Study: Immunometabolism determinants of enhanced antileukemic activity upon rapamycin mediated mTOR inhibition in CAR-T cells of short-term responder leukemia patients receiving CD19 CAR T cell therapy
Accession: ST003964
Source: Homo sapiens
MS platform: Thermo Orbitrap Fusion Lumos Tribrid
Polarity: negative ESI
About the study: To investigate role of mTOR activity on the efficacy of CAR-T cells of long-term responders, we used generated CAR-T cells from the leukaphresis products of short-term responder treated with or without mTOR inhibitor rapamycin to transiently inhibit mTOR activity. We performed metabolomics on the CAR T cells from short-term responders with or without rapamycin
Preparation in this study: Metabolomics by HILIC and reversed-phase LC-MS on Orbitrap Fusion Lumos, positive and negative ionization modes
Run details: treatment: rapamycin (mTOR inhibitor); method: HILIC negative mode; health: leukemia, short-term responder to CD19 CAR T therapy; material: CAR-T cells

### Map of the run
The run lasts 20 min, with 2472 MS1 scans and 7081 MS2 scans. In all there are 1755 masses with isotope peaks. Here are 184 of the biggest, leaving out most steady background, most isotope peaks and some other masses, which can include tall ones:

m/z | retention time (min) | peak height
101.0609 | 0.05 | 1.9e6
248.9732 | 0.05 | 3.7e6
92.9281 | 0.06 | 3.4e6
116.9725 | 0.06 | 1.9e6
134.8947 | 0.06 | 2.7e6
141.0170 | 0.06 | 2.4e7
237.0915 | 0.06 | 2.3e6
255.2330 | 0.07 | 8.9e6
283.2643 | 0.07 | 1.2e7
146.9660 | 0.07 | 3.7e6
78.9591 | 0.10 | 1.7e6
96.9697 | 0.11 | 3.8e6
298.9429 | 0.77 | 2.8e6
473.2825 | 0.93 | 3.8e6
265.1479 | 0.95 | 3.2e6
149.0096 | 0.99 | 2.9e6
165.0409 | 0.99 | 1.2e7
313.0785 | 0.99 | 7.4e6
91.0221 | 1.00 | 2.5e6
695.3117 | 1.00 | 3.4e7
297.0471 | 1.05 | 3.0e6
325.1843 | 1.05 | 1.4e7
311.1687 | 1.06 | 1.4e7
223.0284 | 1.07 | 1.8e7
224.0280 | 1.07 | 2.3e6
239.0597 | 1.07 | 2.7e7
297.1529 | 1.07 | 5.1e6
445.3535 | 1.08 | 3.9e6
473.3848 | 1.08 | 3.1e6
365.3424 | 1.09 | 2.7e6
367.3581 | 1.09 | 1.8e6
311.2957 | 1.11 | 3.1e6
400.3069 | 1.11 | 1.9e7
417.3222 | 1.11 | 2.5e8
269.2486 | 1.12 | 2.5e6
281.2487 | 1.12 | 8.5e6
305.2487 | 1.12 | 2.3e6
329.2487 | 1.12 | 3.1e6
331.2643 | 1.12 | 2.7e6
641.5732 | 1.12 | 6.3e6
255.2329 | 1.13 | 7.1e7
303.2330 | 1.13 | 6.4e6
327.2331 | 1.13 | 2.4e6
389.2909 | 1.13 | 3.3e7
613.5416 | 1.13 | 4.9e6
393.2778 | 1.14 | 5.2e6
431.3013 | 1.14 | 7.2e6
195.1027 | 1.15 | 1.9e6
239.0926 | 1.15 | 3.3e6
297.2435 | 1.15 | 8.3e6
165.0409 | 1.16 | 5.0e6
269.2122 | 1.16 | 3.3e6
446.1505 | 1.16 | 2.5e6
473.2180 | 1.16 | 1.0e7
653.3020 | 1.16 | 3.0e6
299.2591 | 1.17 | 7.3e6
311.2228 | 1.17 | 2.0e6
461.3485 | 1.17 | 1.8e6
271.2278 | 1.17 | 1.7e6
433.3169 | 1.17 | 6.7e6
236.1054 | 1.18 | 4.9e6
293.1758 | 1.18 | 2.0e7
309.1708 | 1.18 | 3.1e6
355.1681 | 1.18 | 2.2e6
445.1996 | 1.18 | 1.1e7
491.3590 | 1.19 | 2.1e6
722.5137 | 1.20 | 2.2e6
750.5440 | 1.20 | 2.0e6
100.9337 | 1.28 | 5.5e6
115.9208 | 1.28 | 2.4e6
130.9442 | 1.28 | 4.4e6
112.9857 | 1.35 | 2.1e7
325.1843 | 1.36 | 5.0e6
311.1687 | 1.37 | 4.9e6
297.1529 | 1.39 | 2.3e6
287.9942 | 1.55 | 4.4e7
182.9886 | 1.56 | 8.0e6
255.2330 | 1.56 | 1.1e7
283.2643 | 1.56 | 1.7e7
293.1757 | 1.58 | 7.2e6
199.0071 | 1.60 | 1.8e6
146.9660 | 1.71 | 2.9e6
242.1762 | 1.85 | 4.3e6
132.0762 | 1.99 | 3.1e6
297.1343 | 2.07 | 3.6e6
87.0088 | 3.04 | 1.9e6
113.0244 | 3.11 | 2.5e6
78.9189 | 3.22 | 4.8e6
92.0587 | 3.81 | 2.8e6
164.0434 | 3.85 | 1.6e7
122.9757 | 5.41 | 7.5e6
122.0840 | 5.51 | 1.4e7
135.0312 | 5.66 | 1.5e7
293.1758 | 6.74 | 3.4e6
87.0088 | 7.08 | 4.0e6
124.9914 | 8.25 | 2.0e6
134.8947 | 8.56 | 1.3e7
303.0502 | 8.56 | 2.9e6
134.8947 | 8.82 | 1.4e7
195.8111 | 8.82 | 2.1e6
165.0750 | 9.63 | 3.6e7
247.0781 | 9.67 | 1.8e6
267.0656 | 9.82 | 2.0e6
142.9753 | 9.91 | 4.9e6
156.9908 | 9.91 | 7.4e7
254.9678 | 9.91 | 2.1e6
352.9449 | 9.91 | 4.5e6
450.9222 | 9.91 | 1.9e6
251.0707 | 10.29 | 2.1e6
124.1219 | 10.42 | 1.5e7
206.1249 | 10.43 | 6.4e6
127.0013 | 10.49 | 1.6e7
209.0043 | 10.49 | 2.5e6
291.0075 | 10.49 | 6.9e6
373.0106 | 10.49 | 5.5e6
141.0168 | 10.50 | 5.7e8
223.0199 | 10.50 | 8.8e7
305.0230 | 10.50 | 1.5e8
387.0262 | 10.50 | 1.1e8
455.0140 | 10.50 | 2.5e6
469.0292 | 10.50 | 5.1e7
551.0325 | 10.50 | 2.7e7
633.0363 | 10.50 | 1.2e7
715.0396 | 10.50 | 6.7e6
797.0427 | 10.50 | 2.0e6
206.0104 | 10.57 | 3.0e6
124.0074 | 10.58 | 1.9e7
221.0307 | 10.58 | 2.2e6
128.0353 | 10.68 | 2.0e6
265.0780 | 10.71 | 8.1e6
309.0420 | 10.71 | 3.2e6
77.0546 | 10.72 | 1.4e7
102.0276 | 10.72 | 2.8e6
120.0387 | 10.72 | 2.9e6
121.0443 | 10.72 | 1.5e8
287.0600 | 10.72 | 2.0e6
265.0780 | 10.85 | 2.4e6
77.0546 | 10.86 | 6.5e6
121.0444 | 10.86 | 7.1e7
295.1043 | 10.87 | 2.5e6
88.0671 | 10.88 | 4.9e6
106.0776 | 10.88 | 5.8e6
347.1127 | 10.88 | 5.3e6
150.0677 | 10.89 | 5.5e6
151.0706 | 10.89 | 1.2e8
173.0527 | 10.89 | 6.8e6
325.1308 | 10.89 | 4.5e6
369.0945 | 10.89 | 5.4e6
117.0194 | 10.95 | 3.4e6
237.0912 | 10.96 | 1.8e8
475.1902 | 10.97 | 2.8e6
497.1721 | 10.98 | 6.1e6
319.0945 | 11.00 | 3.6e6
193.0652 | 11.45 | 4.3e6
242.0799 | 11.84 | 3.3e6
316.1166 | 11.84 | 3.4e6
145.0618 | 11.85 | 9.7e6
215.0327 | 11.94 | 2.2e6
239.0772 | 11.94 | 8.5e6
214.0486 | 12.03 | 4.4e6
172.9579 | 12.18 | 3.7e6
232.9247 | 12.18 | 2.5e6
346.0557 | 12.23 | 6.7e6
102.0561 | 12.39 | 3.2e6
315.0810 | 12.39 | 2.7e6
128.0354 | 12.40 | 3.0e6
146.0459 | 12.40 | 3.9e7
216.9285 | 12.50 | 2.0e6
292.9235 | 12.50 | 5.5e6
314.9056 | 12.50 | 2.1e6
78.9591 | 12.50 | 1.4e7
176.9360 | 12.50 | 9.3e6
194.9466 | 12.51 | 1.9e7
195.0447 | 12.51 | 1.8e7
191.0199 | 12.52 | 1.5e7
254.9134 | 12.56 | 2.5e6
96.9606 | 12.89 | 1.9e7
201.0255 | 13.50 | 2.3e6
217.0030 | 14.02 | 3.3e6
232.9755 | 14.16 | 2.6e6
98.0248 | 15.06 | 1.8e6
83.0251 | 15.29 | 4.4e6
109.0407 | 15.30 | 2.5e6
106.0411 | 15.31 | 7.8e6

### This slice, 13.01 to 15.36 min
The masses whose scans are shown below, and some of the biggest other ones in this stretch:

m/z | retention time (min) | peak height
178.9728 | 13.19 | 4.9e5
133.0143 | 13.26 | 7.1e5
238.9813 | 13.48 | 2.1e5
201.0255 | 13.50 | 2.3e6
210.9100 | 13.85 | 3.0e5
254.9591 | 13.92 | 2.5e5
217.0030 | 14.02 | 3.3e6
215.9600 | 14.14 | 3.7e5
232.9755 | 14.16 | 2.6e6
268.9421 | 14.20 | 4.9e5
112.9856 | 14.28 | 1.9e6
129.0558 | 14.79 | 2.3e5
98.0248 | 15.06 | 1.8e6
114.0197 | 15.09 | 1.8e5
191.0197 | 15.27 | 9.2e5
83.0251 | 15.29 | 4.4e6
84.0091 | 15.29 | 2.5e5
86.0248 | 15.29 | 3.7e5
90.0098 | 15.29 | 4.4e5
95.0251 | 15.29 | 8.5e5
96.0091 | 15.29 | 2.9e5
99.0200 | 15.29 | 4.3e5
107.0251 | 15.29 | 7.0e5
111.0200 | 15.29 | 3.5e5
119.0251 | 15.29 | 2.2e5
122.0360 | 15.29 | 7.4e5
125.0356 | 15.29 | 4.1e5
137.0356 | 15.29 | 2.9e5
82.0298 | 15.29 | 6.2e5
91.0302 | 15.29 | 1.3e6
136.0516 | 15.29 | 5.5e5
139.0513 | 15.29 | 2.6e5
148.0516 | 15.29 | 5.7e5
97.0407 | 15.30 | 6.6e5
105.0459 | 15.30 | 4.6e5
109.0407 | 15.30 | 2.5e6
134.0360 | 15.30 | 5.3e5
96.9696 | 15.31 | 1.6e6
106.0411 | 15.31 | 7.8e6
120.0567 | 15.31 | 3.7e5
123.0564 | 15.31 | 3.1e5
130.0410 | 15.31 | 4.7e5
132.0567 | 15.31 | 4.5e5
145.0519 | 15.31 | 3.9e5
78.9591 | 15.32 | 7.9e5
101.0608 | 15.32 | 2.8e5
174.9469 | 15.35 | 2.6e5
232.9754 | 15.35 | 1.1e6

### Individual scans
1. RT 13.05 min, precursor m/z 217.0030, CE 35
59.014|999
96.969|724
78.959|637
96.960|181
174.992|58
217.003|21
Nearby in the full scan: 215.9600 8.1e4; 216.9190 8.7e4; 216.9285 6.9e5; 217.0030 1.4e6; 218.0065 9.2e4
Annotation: Likely inorganic or metal-containing ion. This scan alone may not settle the call.

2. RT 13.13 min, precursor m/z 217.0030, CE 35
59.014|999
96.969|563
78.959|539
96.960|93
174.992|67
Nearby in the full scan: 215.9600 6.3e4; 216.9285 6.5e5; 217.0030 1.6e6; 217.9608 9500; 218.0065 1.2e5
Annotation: Likely inorganic or metal-containing ion.

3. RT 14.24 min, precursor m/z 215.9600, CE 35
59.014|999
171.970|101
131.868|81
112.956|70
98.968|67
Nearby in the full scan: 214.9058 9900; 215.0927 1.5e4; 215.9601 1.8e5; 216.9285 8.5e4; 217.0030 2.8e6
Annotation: Neutral losses: CO2 to 171.970.

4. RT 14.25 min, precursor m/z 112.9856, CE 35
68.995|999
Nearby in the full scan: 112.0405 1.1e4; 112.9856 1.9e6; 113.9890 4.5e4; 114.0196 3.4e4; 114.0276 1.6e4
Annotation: Likely Trifluoroacetic acid, O=C(O)C(F)(F)F (C2HF3O2, [M-H]-).
Peaks:
  m/z 68.995 CF3- loss of CO2
Ranked candidates for C2HF3O2 [M-H]-:
  82% Trifluoroacetic acid, O=C(O)C(F)(F)F
  18% none of these

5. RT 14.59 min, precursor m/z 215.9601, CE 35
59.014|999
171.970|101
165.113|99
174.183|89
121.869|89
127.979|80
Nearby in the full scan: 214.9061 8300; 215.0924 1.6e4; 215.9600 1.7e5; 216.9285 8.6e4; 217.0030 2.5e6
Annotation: Neutral losses: CO2 to 171.970.

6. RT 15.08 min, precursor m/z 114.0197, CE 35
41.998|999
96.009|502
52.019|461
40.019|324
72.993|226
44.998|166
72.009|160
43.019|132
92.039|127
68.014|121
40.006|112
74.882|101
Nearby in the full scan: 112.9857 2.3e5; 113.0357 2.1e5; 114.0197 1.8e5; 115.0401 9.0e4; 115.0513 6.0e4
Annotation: Ion formula C4H4NO3-; adduct and structure open.
Peaks:
  m/z 96.009 C4H2NO2- loss of H2O
  m/z 72.993 C2HO3- loss of C2H3N
  m/z 72.009 C2H2NO2- loss of C2H2O
  m/z 68.014 C3H2NO- loss of CH2O2
  m/z 52.019 C3H2N- loss of CH2O3
  m/z 44.998 CHO2- loss of C3H3NO
  m/z 43.019 C2H3O- loss of C2HNO2
  m/z 41.998 CNO- loss of C3H4O2
  m/z 40.019 C2H2N- loss of C2H2O3

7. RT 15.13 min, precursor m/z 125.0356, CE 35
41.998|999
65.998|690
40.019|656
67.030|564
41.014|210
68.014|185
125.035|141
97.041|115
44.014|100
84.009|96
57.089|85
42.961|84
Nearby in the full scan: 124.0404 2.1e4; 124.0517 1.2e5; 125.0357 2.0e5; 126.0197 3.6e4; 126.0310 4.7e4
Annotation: Ion formula C5H5N2O2-; adduct and structure open.
Peaks:
  m/z 125.035 C5H5N2O2- precursor
  m/z 97.041 C4H5N2O- loss of CO
  m/z 84.009 C3H2NO2- loss of C2H3N
  m/z 68.014 C3H2NO- loss of C2H3NO
  m/z 67.030 C3H3N2- loss of C2H2O2
  m/z 65.998 C3NO- loss of C2H5NO
  m/z 44.014 CH2NO- loss of C4H3NO
  m/z 41.998 CNO- loss of C4H5NO
  m/z 40.019 C2H2N- loss of C3H3NO2

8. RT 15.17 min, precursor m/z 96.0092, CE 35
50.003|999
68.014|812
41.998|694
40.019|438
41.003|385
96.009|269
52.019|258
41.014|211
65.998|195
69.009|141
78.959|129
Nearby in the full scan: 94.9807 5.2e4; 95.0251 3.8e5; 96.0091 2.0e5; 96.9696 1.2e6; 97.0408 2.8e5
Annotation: Ion formula C4H2NO2-; adduct and structure open.
Peaks:
  m/z 96.009 C4H2NO2- precursor
  m/z 68.014 C3H2NO- loss of CO
  m/z 65.998 C3NO- loss of CH2O
  m/z 52.019 C3H2N- loss of CO2
  m/z 50.003 C3N- loss of CH2O2
  m/z 41.998 CNO- loss of C3H2O
  m/z 41.003 C2HO- loss of C2HNO
  m/z 40.019 C2H2N- loss of C2O2

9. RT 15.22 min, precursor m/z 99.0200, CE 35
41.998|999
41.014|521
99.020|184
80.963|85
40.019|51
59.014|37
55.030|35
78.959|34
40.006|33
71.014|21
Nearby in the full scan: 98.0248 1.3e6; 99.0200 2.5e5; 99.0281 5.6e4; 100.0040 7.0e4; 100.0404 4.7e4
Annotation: C3H3N2O2-; most likely C3H4N2O2 as [M-H]-. No structure assigned.
Peaks:
  m/z 99.020 C3H3N2O2- precursor
  m/z 41.998 CNO- loss of C2H3NO
  m/z 40.019 C2H2N- loss of CHNO2
Ranked candidates for C3H4N2O2 [M-H]-:
  15% Hydantoin, O=C1CNC(=O)N1
  9% 2-amino-1,3-oxazol-4-one, NC1=NC(=O)CO1
  7% N#CNC(=O)CO (in silico)
  69% none of these

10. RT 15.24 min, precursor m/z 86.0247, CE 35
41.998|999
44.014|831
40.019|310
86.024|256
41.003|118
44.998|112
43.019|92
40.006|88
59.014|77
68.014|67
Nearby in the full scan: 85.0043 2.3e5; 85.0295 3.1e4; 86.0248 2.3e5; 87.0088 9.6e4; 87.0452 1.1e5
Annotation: Ion formula C3H4NO2-; adduct and structure open.
Peaks:
  m/z 86.024 C3H4NO2- precursor
  m/z 68.014 C3H2NO- loss of H2O
  m/z 59.014 C2H3O2- loss of HCN
  m/z 44.998 CHO2- loss of C2H3N
  m/z 44.014 CH2NO- loss of C2H2O
  m/z 43.019 C2H3O- loss of HNCO
  m/z 41.998 CNO- loss of C2H4O
  m/z 41.003 C2HO- loss of CH3NO
  m/z 40.019 C2H2N- loss of CH2O2

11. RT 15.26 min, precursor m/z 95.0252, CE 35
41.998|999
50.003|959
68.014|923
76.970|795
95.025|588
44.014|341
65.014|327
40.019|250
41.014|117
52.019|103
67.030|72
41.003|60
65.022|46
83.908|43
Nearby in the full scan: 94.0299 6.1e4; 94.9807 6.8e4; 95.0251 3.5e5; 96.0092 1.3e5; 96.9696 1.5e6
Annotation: Ion formula C4H3N2O-; adduct and structure open.
Peaks:
  m/z 95.025 C4H3N2O- precursor
  m/z 68.014 C3H2NO- loss of HCN
  m/z 67.030 C3H3N2- loss of CO
  m/z 65.014 C3HN2- loss of CH2O
  m/z 52.019 C3H2N- loss of HNCO
  m/z 50.003 C3N- loss of CH3NO
  m/z 41.998 CNO- loss of C3H3N
  m/z 41.003 C2HO- loss of C2H2N2
  m/z 40.019 C2H2N- loss of C2HNO

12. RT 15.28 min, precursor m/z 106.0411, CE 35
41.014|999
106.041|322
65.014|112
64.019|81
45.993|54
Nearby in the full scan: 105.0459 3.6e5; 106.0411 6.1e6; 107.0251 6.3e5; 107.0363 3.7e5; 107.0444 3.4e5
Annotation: Ion formula C5H4N3-; adduct and structure open.
Peaks:
  m/z 106.041 C5H4N3- precursor
  m/z 65.014 C3HN2- loss of C2H3N
  m/z 64.019 C4H2N- loss of CH2N2

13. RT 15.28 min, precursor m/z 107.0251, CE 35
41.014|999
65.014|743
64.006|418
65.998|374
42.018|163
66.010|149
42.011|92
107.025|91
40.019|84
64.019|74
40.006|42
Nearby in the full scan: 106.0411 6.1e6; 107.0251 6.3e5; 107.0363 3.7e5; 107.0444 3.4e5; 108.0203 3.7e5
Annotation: Ion formula C5H3N2O-; adduct and structure open.
Peaks:
  m/z 107.025 C5H3N2O- precursor
  m/z 65.998 C3NO- loss of C2H3N
  m/z 65.014 C3HN2- loss of C2H2O
  m/z 64.019 C4H2N- loss of HNCO
  m/z 64.006 C3N2-•
  m/z 40.019 C2H2N- loss of C3HNO

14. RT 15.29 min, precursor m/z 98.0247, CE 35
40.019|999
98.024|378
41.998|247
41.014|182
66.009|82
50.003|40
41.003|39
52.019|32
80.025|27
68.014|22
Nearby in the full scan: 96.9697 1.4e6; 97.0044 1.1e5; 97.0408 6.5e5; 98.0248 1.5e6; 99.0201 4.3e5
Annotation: C4H4NO2-; most likely C4H5NO2 as [M-H]-. No structure assigned.
Peaks:
  m/z 98.024 C4H4NO2- precursor
  m/z 41.998 CNO- loss of C3H4O
  m/z 40.019 C2H2N- loss of C2H2O2

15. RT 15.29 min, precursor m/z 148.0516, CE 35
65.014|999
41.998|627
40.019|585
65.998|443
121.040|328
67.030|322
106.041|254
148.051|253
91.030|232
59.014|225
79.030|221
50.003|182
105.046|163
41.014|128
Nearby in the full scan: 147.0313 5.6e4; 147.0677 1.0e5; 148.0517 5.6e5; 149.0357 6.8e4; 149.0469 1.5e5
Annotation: C7H6N3O-; most likely C7H7N3O as [M-H]-. No structure assigned.
Peaks:
  m/z 148.051 C7H6N3O- precursor
  m/z 121.040 C6H5N2O- loss of HCN
  m/z 106.041 C5H4N3- loss of C2H2O
  m/z 105.046 C6H5N2- loss of HNCO
  m/z 91.030 C5H3N2- loss of C2H3NO
  m/z 79.030 C4H3N2- loss of C3H3NO
  m/z 67.030 C3H3N2- loss of C4H3NO
  m/z 65.998 C3NO- loss of C4H6N2
  m/z 65.014 C3HN2- loss of C4H5NO
  m/z 50.003 C3N- loss of C4H6N2O
  m/z 41.998 CNO-
  m/z 40.019 C2H2N-
Ranked candidates for C7H7N3O [M-H]-:
  10% 4-amino-6-methyl-2-oxo-1H-pyridine-3-carbonitrile, Cc1cc(N)c(C#N)c(=O)[nH]1
  90% none of these

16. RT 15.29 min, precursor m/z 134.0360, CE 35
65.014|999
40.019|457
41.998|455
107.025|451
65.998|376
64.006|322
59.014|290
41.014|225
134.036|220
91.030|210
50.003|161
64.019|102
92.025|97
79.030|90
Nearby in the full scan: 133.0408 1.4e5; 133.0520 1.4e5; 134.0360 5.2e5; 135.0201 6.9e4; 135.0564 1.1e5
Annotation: C6H4N3O-; most likely C6H5N3O as [M-H]-. No structure assigned.
Peaks:
  m/z 134.036 C6H4N3O- precursor
  m/z 107.025 C5H3N2O- loss of HCN
  m/z 92.025 C4H2N3- loss of C2H2O
  m/z 91.030 C5H3N2- loss of HNCO
  m/z 79.030 C4H3N2- loss of C2HNO
  m/z 65.998 C3NO- loss of C3H4N2
  m/z 65.014 C3HN2- loss of C3H3NO
  m/z 64.019 C4H2N- loss of C2H2N2O
  m/z 64.006 C3N2-•
  m/z 50.003 C3N- loss of C3H4N2O
  m/z 41.998 CNO- loss of C5H4N2
  m/z 40.019 C2H2N- loss of C4H2N2O

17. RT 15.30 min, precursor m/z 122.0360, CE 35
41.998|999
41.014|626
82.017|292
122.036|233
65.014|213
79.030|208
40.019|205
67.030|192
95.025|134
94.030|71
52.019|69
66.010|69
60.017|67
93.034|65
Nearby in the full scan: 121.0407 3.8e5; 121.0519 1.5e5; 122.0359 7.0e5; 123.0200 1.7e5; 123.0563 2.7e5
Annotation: Ion formula C5H4N3O-; adduct and structure open.
Peaks:
  m/z 122.036 C5H4N3O- precursor
  m/z 95.025 C4H3N2O- loss of HCN
  m/z 82.017 C3H2N2O-•
  m/z 79.030 C4H3N2- loss of HNCO
  m/z 67.030 C3H3N2- loss of C2HNO
  m/z 65.014 C3HN2- loss of C2H3NO
  m/z 52.019 C3H2N- loss of C2H2N2O
  m/z 41.998 CNO- loss of C4H4N2
  m/z 40.019 C2H2N- loss of C3H2N2O

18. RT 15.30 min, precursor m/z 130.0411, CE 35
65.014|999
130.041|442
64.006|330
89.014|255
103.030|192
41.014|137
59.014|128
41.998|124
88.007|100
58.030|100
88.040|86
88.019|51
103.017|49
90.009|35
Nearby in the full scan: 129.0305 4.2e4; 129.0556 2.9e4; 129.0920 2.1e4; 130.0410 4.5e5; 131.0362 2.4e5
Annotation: C7H4N3-; most likely C7H5N3 as [M-H]-. No structure assigned.
Peaks:
  m/z 130.041 C7H4N3- precursor
  m/z 65.014 C3HN2- loss of C4H3N
  m/z 64.006 C3N2-•
Ranked candidates for C7H5N3 [M-H]-:
  18% (4-iminocyclohexa-2,5-dien-1-ylidene)cyanamide, N#CN=C1C=CC(=N)C=C1
  13% 2-methylprop-1-ene-1,1,3-tricarbonitrile, CC(CC#N)=C(C#N)C#N
  4% Cc1[nH]c(C#N)cc1C#N (in silico)
  65% none of these

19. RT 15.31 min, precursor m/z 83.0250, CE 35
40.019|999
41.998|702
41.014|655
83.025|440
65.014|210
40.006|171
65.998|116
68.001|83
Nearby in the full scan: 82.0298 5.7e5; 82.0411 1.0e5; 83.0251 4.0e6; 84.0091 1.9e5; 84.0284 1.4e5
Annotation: Ion formula C3H3N2O-; adduct and structure open.
Peaks:
  m/z 83.025 C3H3N2O- precursor
  m/z 65.998 C3NO- loss of NH3
  m/z 65.014 C3HN2- loss of H2O
  m/z 41.998 CNO- loss of C2H3N
  m/z 40.019 C2H2N- loss of HNCO

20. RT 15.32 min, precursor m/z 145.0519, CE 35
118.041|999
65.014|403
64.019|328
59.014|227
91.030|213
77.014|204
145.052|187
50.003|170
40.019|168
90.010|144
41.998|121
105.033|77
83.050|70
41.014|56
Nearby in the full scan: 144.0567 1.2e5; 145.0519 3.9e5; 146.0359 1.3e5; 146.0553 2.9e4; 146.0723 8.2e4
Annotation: C7H5N4-; most likely C7H6N4 as [M-H]-. No structure assigned.
Peaks:
  m/z 145.052 C7H5N4- precursor
  m/z 118.041 C6H4N3- loss of HCN
  m/z 91.030 C5H3N2- loss of C2H2N2
  m/z 90.010 C4N3- loss of C3H5N
  m/z 77.014 C4HN2- loss of C3H4N2
  m/z 65.014 C3HN2- loss of C4H4N2
  m/z 64.019 C4H2N- loss of C3H3N3
  m/z 50.003 C3N- loss of C4H5N3
  m/z 40.019 C2H2N-
Ranked candidates for C7H6N4 [M-H]-:
  19% 2-[2-(cyanomethyl)-1H-imidazol-5-yl]acetonitrile, N#CCc1cnc(CC#N)[nH]1
  4% N#CCc1nc[nH]c1CC#N (in silico)
  3% Cc1nc(CC#N)c(C#N)[nH]1 (in silico)
  74% none of these

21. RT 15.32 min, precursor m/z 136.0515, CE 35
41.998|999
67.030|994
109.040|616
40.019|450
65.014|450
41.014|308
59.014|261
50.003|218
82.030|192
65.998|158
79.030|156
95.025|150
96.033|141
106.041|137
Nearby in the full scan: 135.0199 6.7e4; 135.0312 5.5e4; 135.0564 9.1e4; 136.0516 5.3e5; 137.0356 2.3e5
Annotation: C6H6N3O-; most likely C6H7N3O as [M-H]-. No structure assigned.
Peaks:
  m/z 109.040 C5H5N2O- loss of HCN
  m/z 106.041 C5H4N3- loss of CH2O
  m/z 96.033 C4H4N2O-•
  m/z 95.025 C4H3N2O- loss of C2H3N
  m/z 82.030 C4H4NO- loss of C2H2N2
  m/z 79.030 C4H3N2- loss of C2H3NO
  m/z 67.030 C3H3N2- loss of C3H3NO
  m/z 65.998 C3NO- loss of C3H6N2
  m/z 65.014 C3HN2- loss of C3H5NO
  m/z 50.003 C3N- loss of C3H6N2O
  m/z 41.998 CNO- loss of C5H6N2
  m/z 40.019 C2H2N- loss of C4H4N2O

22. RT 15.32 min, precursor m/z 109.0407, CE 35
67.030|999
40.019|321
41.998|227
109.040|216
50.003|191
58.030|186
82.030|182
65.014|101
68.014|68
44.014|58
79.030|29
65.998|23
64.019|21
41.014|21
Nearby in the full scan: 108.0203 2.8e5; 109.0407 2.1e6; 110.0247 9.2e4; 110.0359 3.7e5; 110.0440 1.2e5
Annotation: Ion formula C5H5N2O-; adduct and structure open.
Peaks:
  m/z 109.040 C5H5N2O- precursor
  m/z 82.030 C4H4NO- loss of HCN
  m/z 68.014 C3H2NO- loss of C2H3N
  m/z 67.030 C3H3N2- loss of C2H2O
  m/z 65.014 C3HN2- loss of C2H4O
  m/z 50.003 C3N- loss of C2H5NO
  m/z 44.014 CH2NO- loss of C4H3N
  m/z 41.998 CNO- loss of C4H5N
  m/z 40.019 C2H2N- loss of C3H3NO

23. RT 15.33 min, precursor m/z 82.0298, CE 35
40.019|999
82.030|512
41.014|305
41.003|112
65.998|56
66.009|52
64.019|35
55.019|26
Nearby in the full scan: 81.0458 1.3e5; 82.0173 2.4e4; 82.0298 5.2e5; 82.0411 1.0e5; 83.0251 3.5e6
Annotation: Elutes with scan 21, which has this ion among its fragments, so it may be a piece broken off in the ion source. Going by this scan only: C4H4NO-; most likely C4H5NO as [M-H]-. No structure assigned. Likely class: Organooxygen compounds.
Peaks:
  m/z 82.030 C4H4NO- precursor
  m/z 65.998 C3NO- loss of CH4
  m/z 41.003 C2HO- loss of C2H3N
  m/z 40.019 C2H2N- loss of C2H2O
Ranked candidates for C4H5NO [M-H]-:
  26% 3-oxobutanenitrile, CC(=O)CC#N
  74% none of these

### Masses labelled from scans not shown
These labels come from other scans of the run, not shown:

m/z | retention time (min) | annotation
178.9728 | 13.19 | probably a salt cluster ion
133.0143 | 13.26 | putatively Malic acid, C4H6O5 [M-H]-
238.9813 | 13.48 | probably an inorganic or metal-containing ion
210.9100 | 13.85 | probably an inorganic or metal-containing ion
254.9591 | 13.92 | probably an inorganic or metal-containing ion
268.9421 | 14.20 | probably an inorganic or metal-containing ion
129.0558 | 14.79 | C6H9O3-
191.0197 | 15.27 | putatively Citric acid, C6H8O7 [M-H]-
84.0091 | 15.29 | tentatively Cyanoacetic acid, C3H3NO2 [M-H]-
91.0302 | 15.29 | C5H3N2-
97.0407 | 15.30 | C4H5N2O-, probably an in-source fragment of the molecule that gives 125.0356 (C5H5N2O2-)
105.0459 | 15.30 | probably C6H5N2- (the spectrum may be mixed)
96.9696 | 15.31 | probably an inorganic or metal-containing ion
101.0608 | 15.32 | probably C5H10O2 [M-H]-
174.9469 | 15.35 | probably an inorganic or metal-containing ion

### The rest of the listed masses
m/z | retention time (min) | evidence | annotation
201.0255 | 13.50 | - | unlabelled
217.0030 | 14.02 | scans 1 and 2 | probably an inorganic or metal-containing ion
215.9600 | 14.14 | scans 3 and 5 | unlabelled
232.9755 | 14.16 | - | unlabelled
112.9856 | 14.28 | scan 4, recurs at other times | likely Trifluoroacetic acid, C2HF3O2 [M-H]-, usually a lab contaminant (perhaps background, or a peak's tail)
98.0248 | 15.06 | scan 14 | probably C4H5NO2 [M-H]-
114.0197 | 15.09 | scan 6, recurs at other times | C4H4NO3- (perhaps background, or a peak's tail)
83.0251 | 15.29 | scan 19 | C3H3N2O-
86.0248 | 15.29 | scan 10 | C3H4NO2-
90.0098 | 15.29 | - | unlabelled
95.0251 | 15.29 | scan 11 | C4H3N2O-
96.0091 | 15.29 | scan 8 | C4H2NO2-
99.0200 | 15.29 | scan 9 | probably C3H4N2O2 [M-H]-
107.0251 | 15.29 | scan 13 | C5H3N2O-
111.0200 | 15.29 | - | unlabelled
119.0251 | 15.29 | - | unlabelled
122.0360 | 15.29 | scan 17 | C5H4N3O-
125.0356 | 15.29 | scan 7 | C5H5N2O2-
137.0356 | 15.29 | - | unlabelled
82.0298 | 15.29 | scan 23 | probably C4H5NO [M-H]-
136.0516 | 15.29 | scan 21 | probably C6H7N3O [M-H]-
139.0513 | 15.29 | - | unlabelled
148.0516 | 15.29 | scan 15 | probably C7H7N3O [M-H]-
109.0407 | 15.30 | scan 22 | C5H5N2O-
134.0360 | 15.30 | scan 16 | probably C6H5N3O [M-H]-
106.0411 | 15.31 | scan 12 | C5H4N3-
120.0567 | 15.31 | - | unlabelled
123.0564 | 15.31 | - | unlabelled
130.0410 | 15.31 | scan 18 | probably C7H5N3 [M-H]-
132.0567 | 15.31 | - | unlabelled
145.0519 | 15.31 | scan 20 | probably C7H6N4 [M-H]-
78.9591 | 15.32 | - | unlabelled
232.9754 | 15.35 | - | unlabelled